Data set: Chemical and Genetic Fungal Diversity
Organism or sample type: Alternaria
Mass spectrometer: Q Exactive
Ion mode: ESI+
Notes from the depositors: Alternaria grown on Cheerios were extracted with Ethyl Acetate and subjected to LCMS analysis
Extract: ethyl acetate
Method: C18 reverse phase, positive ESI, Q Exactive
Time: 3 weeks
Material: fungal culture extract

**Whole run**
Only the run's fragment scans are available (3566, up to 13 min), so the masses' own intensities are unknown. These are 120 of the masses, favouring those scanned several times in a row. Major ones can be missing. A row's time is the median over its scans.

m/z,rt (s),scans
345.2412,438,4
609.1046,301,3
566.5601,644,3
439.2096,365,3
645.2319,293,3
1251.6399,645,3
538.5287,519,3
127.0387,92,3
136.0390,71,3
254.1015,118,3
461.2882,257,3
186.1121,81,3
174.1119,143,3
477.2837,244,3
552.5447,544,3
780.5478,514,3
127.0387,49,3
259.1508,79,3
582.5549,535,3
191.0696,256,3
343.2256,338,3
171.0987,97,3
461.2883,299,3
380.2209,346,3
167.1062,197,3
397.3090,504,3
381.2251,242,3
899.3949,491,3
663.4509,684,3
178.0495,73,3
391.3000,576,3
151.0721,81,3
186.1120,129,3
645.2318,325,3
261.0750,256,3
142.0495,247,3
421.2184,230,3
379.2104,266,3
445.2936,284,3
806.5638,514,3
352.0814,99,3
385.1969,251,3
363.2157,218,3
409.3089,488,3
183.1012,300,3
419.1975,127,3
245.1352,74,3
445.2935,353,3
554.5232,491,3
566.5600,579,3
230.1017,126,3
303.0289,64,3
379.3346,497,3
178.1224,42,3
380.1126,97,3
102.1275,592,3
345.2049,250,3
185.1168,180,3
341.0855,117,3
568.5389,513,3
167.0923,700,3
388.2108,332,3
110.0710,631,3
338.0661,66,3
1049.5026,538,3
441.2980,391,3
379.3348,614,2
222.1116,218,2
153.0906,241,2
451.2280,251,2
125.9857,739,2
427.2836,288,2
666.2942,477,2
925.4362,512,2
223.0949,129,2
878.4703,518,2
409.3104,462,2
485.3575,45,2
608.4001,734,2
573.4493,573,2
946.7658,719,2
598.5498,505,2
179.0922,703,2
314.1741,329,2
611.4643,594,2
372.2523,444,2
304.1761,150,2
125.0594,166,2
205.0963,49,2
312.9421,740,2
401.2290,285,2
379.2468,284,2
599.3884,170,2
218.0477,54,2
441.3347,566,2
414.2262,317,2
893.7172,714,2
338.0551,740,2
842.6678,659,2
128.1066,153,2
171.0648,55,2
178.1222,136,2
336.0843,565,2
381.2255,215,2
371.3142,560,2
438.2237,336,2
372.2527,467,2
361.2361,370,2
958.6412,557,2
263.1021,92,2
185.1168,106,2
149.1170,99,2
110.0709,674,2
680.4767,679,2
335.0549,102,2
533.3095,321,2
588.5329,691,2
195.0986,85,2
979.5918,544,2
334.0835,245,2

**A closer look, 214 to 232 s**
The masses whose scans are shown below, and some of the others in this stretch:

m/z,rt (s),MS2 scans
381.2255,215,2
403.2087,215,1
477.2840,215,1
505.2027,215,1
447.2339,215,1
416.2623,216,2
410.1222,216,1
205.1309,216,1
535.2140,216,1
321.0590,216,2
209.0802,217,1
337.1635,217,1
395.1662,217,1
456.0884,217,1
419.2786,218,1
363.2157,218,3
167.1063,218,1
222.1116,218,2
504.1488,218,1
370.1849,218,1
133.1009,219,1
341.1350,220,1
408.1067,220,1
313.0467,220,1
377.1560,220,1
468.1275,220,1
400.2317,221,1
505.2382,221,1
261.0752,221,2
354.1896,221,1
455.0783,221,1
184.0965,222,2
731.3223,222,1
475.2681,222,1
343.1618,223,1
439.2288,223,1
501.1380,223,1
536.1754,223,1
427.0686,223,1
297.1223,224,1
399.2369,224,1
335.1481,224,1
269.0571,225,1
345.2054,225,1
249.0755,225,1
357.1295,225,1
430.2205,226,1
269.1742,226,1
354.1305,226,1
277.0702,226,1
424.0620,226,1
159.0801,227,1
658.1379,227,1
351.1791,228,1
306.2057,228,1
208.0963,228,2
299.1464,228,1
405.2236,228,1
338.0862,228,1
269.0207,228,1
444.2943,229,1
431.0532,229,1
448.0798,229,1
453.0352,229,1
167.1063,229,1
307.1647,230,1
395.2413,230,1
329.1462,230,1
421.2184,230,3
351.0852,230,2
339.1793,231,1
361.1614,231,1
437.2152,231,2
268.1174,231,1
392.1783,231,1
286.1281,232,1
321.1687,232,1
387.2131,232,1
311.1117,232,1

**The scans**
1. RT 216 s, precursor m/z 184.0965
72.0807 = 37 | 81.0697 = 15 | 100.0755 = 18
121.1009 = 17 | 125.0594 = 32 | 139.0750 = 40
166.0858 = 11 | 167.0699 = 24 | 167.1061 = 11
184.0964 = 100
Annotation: Composition C9H14NO3+; not identified further.
Peaks:
  184.0964 C9H14NO3+ (precursor)
  167.0699 C9H11O3+ (loss of NH3)
  166.0858 C9H12NO2+ (loss of H2O)
  139.0750 C8H11O2+ (loss of CH3NO)
  125.0594 C7H9O2+ (loss of C2H5NO)
  100.0755 C5H10NO+ (loss of C4H4O2)
  81.0697 C6H9+
  72.0807 C4H10N+

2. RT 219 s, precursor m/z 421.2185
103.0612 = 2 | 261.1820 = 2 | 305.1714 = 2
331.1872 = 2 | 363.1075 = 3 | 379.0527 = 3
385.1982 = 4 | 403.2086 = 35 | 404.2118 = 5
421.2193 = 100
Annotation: Likely formula C21H34O7 ([M+Na]+, ion C21H34NaO7+). This scan alone may not settle the call.
Peaks:
  421.2193 C21H34NaO7+ (precursor)
  403.2086 C21H32NaO6+ (loss of H2O)
  331.1872 C18H28NaO4+ (loss of C3H6O3)
  305.1714 C16H26NaO4+
  261.1820 C15H26NaO2+

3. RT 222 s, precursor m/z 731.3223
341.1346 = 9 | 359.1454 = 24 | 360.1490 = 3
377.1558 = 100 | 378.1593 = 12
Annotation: Tentative composition C36H52NaO14+.
Peaks:
  377.1558 C18H26NaO7+
  359.1454 C18H24NaO6+
  341.1346 C18H22NaO5+

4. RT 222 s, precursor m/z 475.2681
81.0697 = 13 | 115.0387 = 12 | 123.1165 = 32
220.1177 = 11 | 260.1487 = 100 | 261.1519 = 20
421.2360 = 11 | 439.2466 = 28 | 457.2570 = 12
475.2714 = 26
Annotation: Composition C27H39O7+; not identified further. This scan alone may not settle the call.

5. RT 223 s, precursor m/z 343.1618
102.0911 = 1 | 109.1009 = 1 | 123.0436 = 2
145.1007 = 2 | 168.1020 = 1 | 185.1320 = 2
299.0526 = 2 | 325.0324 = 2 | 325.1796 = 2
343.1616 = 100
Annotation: Fragments with one fitting formula: 168.1020 C9H14NO2+, 145.1007 C11H13+, 123.0436 C7H7O2+, 109.1009 C8H13+, 102.0911 C5H12NO+.

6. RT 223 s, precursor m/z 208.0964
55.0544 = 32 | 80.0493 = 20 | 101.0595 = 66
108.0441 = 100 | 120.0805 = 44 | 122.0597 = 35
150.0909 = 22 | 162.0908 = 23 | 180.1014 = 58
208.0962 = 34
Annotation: Composition C11H14NO3+; not identified further.
Peaks:
  208.0962 C11H14NO3+ (precursor)
  180.1014 C10H14NO2+ (loss of CO)
  162.0908 C10H12NO+ (loss of CH2O2)
  150.0909 C9H12NO+ (loss of C2H2O2)
  122.0597 C7H8NO+ (loss of C4H6O2)
  120.0805 C8H10N+ (loss of C3H4O3)
  108.0441 C6H6NO+
  101.0595 C5H9O2+
  80.0493 C5H6N+
  55.0544 C4H7+

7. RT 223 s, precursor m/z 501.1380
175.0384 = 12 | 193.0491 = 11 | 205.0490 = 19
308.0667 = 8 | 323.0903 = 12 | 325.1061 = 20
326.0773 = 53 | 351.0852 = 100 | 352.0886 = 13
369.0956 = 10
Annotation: Likely formula C25H24O11 ([M+H]+, ion C25H25O11+).
Peaks:
  369.0956 C20H17O7+
  351.0852 C20H15O6+
  326.0773 C18H14O6+•
  325.1061 C19H17O5+
  323.0903 C19H15O5+
  205.0490 C11H9O4+
  193.0491 C10H9O4+
  175.0384 C10H7O3+

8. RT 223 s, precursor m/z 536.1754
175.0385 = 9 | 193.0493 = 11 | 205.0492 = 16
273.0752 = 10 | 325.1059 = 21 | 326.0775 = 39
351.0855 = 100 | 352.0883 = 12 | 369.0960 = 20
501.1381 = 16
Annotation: Likely formula C25H26O12 ([M+NH4]+, ion C25H30NO12+).
Peaks:
  501.1381 C25H25O11+ (loss of H2O + NH3)
  369.0960 C20H17O7+
  326.0775 C18H14O6+•
  325.1059 C19H17O5+
  273.0752 C15H13O5+
  205.0492 C11H9O4+
  193.0493 C10H9O4+
  175.0385 C10H7O3+

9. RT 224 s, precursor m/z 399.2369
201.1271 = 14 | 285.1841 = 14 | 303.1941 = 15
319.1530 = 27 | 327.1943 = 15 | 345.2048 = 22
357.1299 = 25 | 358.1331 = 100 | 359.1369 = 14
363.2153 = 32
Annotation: Likely formula C21H34O7 ([M+H]+, ion C21H35O7+).

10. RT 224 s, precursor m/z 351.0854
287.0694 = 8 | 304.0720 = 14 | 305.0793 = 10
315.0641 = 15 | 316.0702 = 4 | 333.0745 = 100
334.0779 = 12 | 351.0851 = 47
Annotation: Composition C20H15O6+; not identified further.
Peaks:
  351.0851 C20H15O6+ (precursor)
  333.0745 C20H13O5+ (loss of H2O)
  315.0641 C20H11O4+ (loss of 2 H2O)
  305.0793 C19H13O4+ (loss of CH2O2)
  304.0720 C19H12O4+•
  287.0694 C19H11O3+ (loss of CH2O2 + H2O)

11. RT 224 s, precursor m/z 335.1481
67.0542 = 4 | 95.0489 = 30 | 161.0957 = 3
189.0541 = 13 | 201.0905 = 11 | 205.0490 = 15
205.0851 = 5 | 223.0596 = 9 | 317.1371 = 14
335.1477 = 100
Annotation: Likely formula C18H22O6 ([M+H]+, ion C18H23O6+).
Peaks:
  335.1477 C18H23O6+ (precursor)
  317.1371 C18H21O5+ (loss of H2O)
  223.0596 C11H11O5+
  205.0851 C12H13O3+
  205.0490 C11H9O4+
  201.0905 C13H13O2+
  189.0541 C11H9O3+
  161.0957 C11H13O+
  95.0489 C6H7O+
  67.0542 C5H7+

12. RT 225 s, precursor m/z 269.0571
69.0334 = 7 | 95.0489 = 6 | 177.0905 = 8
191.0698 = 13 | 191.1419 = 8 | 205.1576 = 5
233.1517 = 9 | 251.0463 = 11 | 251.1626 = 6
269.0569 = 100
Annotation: Likely formula C13H13ClO4 ([M+H]+, ion C13H14ClO4+). This scan alone may not settle the call.
Structure candidates for C13H13ClO4 [M+H]+, most likely first:
  0.17 Cc1cc(O)c2c(=O)cc(CC(C)O)oc2c1Cl
  0.83 none of these
Peaks:
  269.0569 C13H14ClO4+ (precursor)
  251.0463 C13H12ClO3+ (loss of H2O)
  191.0698 C11H11O3+ (loss of C2H3ClO)
  177.0905 C11H13O2+ (loss of C2HClO2)
  95.0489 C6H7O+
  69.0334 C4H5O+

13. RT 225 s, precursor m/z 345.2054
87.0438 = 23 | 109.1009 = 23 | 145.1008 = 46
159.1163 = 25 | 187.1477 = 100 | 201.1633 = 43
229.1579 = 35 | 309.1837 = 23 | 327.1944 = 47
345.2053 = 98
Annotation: Composition C21H29O4+; not identified further.
Peaks:
  345.2053 C21H29O4+ (precursor)
  327.1944 C21H27O3+ (loss of H2O)
  309.1837 C21H25O2+ (loss of 2 H2O)
  229.1579 C16H21O+
  201.1633 C15H21+
  187.1477 C14H19+
  159.1163 C12H15+
  145.1008 C11H13+
  109.1009 C8H13+
  87.0438 C4H7O2+

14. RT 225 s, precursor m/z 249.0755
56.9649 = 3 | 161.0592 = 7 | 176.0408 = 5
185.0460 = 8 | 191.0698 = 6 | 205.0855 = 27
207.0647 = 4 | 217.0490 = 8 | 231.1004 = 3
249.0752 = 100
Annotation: Likely formula C13H12O5 ([M+H]+, ion C13H13O5+).
Peaks:
  249.0752 C13H13O5+ (precursor)
  217.0490 C12H9O4+ (loss of CH4O)
  207.0647 C11H11O4+ (loss of C2H2O)
  205.0855 C12H13O3+ (loss of CO2)
  191.0698 C11H11O3+ (loss of C2H2O2)
  161.0592 C10H9O2+ (loss of C3H4O3)

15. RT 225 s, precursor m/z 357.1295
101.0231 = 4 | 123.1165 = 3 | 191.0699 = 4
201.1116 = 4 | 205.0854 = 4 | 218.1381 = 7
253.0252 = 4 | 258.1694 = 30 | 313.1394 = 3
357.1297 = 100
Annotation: Elutes with scan 11, and together they fit one molecule, C18H22O6, as [M+H]+ there and [M+Na]+ here. So this ion is probably C18H22NaO6+.

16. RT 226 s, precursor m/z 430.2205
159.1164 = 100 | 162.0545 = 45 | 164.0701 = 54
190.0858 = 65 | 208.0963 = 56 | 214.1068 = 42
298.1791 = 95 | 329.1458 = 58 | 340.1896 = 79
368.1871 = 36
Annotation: Likely formula C24H31NO6 ([M+H]+, ion C24H32NO6+).
Peaks:
  340.1896 C21H26NO3+ (loss of C3H6O3)
  298.1791 C19H24NO2+
  214.1068 C10H16NO4+
  208.0963 C11H14NO3+
  190.0858 C11H12NO2+
  164.0701 C9H10NO2+
  162.0545 C9H8NO2+
  159.1164 C12H15+

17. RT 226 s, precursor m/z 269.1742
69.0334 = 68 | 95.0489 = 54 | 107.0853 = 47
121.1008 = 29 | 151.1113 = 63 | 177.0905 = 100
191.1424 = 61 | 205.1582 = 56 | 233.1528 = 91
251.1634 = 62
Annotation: Likely formula C15H24O4 ([M+H]+, ion C15H25O4+).
Structure candidates for C15H24O4 [M+H]+, most likely first:
  0.18 CC1=CC(=O)CC(C)(C)C1(O)CCC(C)CC(=O)O
  0.03 CC(=CC(=O)O)CCC1OC1(C)CCC1OC1(C)C
  0.79 none of these
Peaks:
  251.1634 C15H23O3+ (loss of H2O)
  233.1528 C15H21O2+ (loss of 2 H2O)
  205.1582 C14H21O+ (loss of CH2O2 + H2O)
  191.1424 C13H19O+ (loss of C2H6O3)
  151.1113 C10H15O+
  107.0853 C8H11+
  95.0489 C6H7O+
  69.0334 C4H5O+

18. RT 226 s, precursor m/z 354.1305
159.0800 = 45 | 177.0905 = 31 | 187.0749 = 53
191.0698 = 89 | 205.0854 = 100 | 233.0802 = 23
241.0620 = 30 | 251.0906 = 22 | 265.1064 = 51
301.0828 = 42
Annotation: Probably not a sample metabolite as such: calcium adduct ion, CaC11H26N2O8+.

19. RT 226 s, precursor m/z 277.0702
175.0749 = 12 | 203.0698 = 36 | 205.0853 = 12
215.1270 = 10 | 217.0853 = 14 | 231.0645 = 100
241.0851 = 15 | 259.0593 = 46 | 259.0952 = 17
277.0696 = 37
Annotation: Composition C14H13O6+; not identified further.
Peaks:
  277.0696 C14H13O6+ (precursor)
  259.0593 C14H11O5+ (loss of H2O)
  231.0645 C13H11O4+ (loss of CH2O2)
  205.0853 C12H13O3+ (loss of C2O3)
  203.0698 C12H11O3+ (loss of C2H2O3)
  175.0749 C11H11O2+

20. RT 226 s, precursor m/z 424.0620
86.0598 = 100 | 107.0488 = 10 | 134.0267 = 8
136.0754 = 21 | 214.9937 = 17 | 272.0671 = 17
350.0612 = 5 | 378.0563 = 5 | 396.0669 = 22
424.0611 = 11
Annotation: Likely formula C17H17N3O6S2 ([M+H]+, ion C17H18N3O6S2+).
Peaks:
  424.0611 C17H18N3O6S2+ (precursor)
  396.0669 C16H18N3O5S2+ (loss of CO)
  378.0563 C16H16N3O4S2+ (loss of CH2O2)
  350.0612 C15H16N3O3S2+ (loss of C2H2O3)
  136.0754 C8H10NO+
  134.0267 C4H8NO2S+
  107.0488 C7H7O+
  86.0598 C4H8NO+

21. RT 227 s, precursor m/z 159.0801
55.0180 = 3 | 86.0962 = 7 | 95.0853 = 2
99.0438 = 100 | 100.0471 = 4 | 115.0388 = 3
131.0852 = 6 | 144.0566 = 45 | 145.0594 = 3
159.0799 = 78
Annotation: Tentative composition C11H11O+.

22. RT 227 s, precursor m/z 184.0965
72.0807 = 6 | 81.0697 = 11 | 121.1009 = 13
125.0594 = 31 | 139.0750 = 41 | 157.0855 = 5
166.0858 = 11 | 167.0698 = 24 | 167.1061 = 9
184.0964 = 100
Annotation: Likely formula C9H13NO3 ([M+H]+, ion C9H14NO3+).
Structure candidates for C9H13NO3 [M+H]+, most likely first:
  0.15 3-Aipta, CC(=O)C1=C(O)C(C(C)C)NC1=O
  0.85 none of these
Peaks:
  184.0964 C9H14NO3+ (precursor)
  167.0698 C9H11O3+ (loss of NH3)
  166.0858 C9H12NO2+ (loss of H2O)
  157.0855 C8H13O3+ (loss of HCN)
  139.0750 C8H11O2+ (loss of CH3NO)
  125.0594 C7H9O2+ (loss of C2H5NO)
  81.0697 C6H9+
  72.0807 C4H10N+

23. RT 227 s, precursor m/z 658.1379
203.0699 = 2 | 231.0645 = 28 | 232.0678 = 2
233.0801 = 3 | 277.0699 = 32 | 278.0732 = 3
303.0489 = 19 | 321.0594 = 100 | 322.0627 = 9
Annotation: Tentative composition C30H28NO16+. Another ion of the same compound would help confirm this.
Peaks:
  321.0594 C15H13O8+
  303.0489 C15H11O7+
  277.0699 C14H13O6+
  231.0645 C13H11O4+

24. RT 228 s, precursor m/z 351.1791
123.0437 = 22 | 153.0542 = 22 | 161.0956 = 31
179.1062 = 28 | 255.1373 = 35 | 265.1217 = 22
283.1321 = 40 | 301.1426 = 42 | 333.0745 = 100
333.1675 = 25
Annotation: Likely formula C19H26O6 ([M+H]+, ion C19H27O6+).
Structure candidates for C19H26O6 [M+H]+, most likely first:
  0.07 COC(=O)C(C)=CCCC(C)=CCC1(CC(=O)O)CC(=O)CCC1=O
  0.03 C=C(CCC(=O)O)C1CCC2(C)OC3=C(CC12)C(=O)C(OC)CC3O (in silico)
  0.90 none of these
Peaks:
  333.1675 C19H25O5+ (loss of H2O)
  301.1426 C18H21O4+
  283.1321 C18H19O3+
  265.1217 C18H17O2+
  255.1373 C17H19O2+
  179.1062 C11H15O2+
  161.0956 C11H13O+
  153.0542 C8H9O3+
  123.0437 C7H7O2+

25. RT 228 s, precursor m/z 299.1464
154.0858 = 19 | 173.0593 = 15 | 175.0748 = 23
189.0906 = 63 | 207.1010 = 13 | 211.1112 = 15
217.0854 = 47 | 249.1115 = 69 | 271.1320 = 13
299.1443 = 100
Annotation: Tentative composition C13H24NaO6+. Another ion of the same compound would help confirm this.

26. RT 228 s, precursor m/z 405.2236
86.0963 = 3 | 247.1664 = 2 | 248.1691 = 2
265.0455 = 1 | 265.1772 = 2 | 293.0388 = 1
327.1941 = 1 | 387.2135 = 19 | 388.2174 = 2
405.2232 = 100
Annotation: Neutral losses: H2O to 387.2135. Fragments with one fitting formula: 86.0963 C5H12N+.

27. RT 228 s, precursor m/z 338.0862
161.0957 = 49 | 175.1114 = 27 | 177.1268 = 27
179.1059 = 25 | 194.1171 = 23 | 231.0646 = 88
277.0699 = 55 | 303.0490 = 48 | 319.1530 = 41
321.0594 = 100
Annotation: Composition C15H16NO8+; not identified further.
Peaks:
  321.0594 C15H13O8+ (loss of NH3)
  303.0490 C15H11O7+ (loss of H2O + NH3)
  277.0699 C14H13O6+ (loss of CH3NO2)
  231.0646 C13H11O4+
  175.1114 C12H15O+
  161.0957 C11H13O+

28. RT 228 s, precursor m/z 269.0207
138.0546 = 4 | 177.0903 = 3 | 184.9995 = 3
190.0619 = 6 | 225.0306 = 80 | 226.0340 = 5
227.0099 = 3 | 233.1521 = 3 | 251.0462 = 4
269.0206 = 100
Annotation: Reads as metal adduct ion.

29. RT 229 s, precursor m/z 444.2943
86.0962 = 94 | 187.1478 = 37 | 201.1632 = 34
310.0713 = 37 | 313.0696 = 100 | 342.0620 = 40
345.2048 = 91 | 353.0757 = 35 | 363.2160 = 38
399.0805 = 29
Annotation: Tentative composition C23H42NO7+. This spectrum alone may not be enough to confirm it.
Peaks:
  363.2160 C21H31O5+
  345.2048 C21H29O4+
  201.1632 C15H21+
  187.1478 C14H19+

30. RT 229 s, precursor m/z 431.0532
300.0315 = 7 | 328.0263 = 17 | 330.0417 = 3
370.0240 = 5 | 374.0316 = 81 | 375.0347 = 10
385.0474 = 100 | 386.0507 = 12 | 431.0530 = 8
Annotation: Likely formula C19H14N2O8S ([M+H]+, ion C19H15N2O8S+). Likely class: Carboxylic acids and derivatives.
Peaks:
  431.0530 C19H15N2O8S+ (precursor)
  385.0474 C18H13N2O6S+ (loss of CH2O2)
  374.0316 C17H12NO7S+ (loss of C2H3NO)
  328.0263 C16H10NO5S+
  300.0315 C15H10NO4S+

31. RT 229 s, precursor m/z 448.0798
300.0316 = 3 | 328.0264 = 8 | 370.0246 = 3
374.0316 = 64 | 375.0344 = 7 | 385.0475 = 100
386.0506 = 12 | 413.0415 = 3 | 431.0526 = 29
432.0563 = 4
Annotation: Elutes with scan 30, and the two masses fit one molecule, C19H14N2O8S, as [M+H]+ there and [M+NH4]+ here. That would make the ion C19H18N3O8S+.
Peaks:
  431.0526 C19H15N2O8S+ (loss of NH3)
  385.0475 C18H13N2O6S+ (loss of CH5NO2)
  374.0316 C17H12NO7S+ (loss of C2H6N2O)
  328.0264 C16H10NO5S+

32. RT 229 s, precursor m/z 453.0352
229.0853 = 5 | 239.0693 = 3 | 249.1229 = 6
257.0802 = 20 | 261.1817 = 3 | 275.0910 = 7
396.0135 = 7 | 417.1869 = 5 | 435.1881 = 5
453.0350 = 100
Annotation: Elutes with scan 30, and the two masses fit one molecule, C19H14N2O8S, as [M+H]+ there and [M+Na]+ here. That would make the ion C19H14N2NaO8S+.
Peaks:
  453.0350 C19H14N2NaO8S+ (precursor)
  396.0135 C17H11NNaO7S+ (loss of C2H3NO)
  275.0910 C16H14NNaO2+•
  257.0802 C15H13O4+
  239.0693 C15H11O3+

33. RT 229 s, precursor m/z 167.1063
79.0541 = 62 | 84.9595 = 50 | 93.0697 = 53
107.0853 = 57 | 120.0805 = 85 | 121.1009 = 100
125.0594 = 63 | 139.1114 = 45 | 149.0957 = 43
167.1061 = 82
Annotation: Neutral losses: H2O to 149.0957, CO to 139.1114, C3H6 to 125.0594, C2H4O2 to 107.0853. Fragments with one fitting formula: 149.0957 C10H13O+, 139.1114 C9H15O+, 125.0594 C7H9O2+, 120.0805 C8H10N+, 107.0853 C8H11+, 93.0697 C7H9+, 79.0541 C6H7+.

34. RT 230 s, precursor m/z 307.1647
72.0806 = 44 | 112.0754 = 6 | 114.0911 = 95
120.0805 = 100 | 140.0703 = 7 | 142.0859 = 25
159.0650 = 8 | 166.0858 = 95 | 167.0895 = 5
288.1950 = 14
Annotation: Tentatively Acetyl-valyl-phenylalanine, CC(=O)NC(C(=O)NC(Cc1ccccc1)C(=O)O)C(C)C or a related isomer (C16H22N2O4, [M+H]+). Likely class: Carboxylic acids and derivatives.
Peaks:
  166.0858 C9H12NO2+
  159.0650 C7H11O4+
  142.0859 C7H12NO2+
  140.0703 C7H10NO2+
  120.0805 C8H10N+
  114.0911 C6H12NO+
  112.0754 C6H10NO+
  72.0806 C4H10N+

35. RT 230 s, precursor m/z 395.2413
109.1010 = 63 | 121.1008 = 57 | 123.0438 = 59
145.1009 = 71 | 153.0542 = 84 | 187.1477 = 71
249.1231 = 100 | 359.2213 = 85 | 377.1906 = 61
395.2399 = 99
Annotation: Likely formula C22H34O6 ([M+H]+, ion C22H35O6+). Likely class: Prenol lipids.
Structure candidates for C22H34O6 [M+H]+, most likely first:
  0.35 Guignardone W, COC1CC(O)C2=C(CC3C(C(C)=CCC(O)C(C)(C)O)CCC3(C)O2)C1=O
  0.65 none of these
Peaks:
  395.2399 C22H35O6+ (precursor)
  359.2213 C22H31O4+ (loss of 2 H2O)
  187.1477 C14H19+
  153.0542 C8H9O3+
  145.1009 C11H13+
  123.0438 C7H7O2+
  109.1010 C8H13+

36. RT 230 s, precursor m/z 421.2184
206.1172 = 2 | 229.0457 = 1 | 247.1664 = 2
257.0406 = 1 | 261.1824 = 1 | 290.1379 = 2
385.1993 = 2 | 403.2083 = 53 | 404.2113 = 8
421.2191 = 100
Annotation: Likely formula C21H34O7 ([M+Na]+, ion C21H34NaO7+).
Peaks:
  421.2191 C21H34NaO7+ (precursor)
  403.2083 C21H32NaO6+ (loss of H2O)
  247.1664 C14H24NaO2+

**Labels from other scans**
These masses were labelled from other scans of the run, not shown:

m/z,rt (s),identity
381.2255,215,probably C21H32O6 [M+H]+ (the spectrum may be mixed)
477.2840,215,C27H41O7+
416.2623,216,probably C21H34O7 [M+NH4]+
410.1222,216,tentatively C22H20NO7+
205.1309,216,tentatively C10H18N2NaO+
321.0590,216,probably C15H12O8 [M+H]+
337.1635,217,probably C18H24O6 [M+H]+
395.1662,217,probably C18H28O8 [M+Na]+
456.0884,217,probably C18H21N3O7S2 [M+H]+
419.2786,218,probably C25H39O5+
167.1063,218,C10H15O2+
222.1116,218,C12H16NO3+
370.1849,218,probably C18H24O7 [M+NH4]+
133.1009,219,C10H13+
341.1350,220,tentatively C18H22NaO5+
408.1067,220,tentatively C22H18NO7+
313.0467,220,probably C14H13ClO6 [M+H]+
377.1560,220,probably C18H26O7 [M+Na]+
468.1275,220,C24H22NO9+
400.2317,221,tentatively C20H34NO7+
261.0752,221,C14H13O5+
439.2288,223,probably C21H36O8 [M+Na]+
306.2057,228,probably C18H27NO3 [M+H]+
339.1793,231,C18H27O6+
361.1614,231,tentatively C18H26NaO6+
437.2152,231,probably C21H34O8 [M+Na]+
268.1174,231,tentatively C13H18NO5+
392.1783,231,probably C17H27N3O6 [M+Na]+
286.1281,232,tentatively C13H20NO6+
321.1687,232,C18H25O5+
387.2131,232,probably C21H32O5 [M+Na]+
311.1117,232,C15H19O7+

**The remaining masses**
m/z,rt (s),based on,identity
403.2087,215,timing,probably [M+Na]+ of the molecule that gives 381.2255 (C21H32O6)
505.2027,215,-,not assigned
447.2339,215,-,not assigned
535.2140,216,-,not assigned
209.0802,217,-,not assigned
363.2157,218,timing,probably [M+H-H2O]+ of the molecule that gives 381.2255 (C21H32O6)
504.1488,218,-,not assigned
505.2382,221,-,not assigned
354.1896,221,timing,probably [M+NH4]+ of the molecule that gives 337.1635 (C18H24O6)
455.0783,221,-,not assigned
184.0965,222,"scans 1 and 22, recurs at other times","probably C9H13NO3 [M+H]+ (perhaps background, or a peak's tail)"
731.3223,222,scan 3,tentatively C36H52NaO14+
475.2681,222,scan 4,probably C27H39O7+
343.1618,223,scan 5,not assigned
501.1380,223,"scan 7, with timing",probably [M+H-H2O]+ of the molecule that gives 536.1754 (C25H26O12)
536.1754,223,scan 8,probably C25H26O12 [M+NH4]+
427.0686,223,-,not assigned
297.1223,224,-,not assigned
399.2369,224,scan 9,probably C21H34O7 [M+H]+
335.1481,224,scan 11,probably C18H22O6 [M+H]+
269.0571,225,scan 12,probably C13H13ClO4 [M+H]+
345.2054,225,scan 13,C21H29O4+
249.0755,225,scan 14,probably C13H12O5 [M+H]+
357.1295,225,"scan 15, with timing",probably [M+Na]+ of the molecule that gives 335.1481 (C18H22O6)
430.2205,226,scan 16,probably C24H31NO6 [M+H]+
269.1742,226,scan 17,probably C15H24O4 [M+H]+
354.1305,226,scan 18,probably a calcium adduct ion
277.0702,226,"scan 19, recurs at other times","C14H13O6+ (perhaps background, or a peak's tail)"
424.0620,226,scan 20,probably C17H17N3O6S2 [M+H]+
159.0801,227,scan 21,tentatively C11H11O+
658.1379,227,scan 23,tentatively C30H28NO16+
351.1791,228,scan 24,probably C19H26O6 [M+H]+
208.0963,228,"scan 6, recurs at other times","C11H14NO3+ (perhaps background, or a peak's tail)"
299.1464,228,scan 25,tentatively C13H24NaO6+
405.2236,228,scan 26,not assigned
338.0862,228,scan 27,C15H16NO8+
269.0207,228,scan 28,probably a metal adduct ion
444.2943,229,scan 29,tentatively C23H42NO7+
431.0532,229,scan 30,probably C19H14N2O8S [M+H]+
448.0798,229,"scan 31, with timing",probably [M+NH4]+ of the molecule that gives 431.0532 (C19H14N2O8S)
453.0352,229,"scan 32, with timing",probably [M+Na]+ of the molecule that gives 431.0532 (C19H14N2O8S)
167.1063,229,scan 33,not assigned
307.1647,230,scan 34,"tentatively Acetyl-valyl-phenylalanine or an isomer, C16H22N2O4 [M+H]+"
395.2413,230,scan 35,probably C22H34O6 [M+H]+
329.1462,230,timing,probably [M+Na]+ of the molecule that gives 307.1647 (tentatively Acetyl-valyl-phenylalanine or an isomer)
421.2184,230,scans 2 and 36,probably C21H34O7 [M+Na]+
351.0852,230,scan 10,C20H15O6+

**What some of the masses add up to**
- At 215 s, 3 masses probably come from one molecule, C21H32O6: 381.2255 [M+H]+, 403.2087 [M+Na]+ and 363.2157 [M+H-H2O]+.
- At 217 s, 2 masses probably come from one molecule, C18H24O6: 337.1635 [M+H]+ and 354.1896 [M+NH4]+.
- At 223 s, 2 masses probably come from one molecule, C25H26O12: 536.1754 [M+NH4]+ and 501.1380 [M+H-H2O]+.
- At 224 s, 2 masses probably come from one molecule, C18H22O6: 335.1481 [M+H]+ and 357.1295 [M+Na]+.
- At 229 s, 3 masses probably come from one molecule, C19H14N2O8S: 431.0532 [M+H]+, 453.0352 [M+Na]+ and 448.0798 [M+NH4]+.
- At 230 s, 2 masses probably come from one molecule, tentatively Acetyl-valyl-phenylalanine or an isomer (C16H22N2O4): 307.1647 [M+H]+ and 329.1462 [M+Na]+.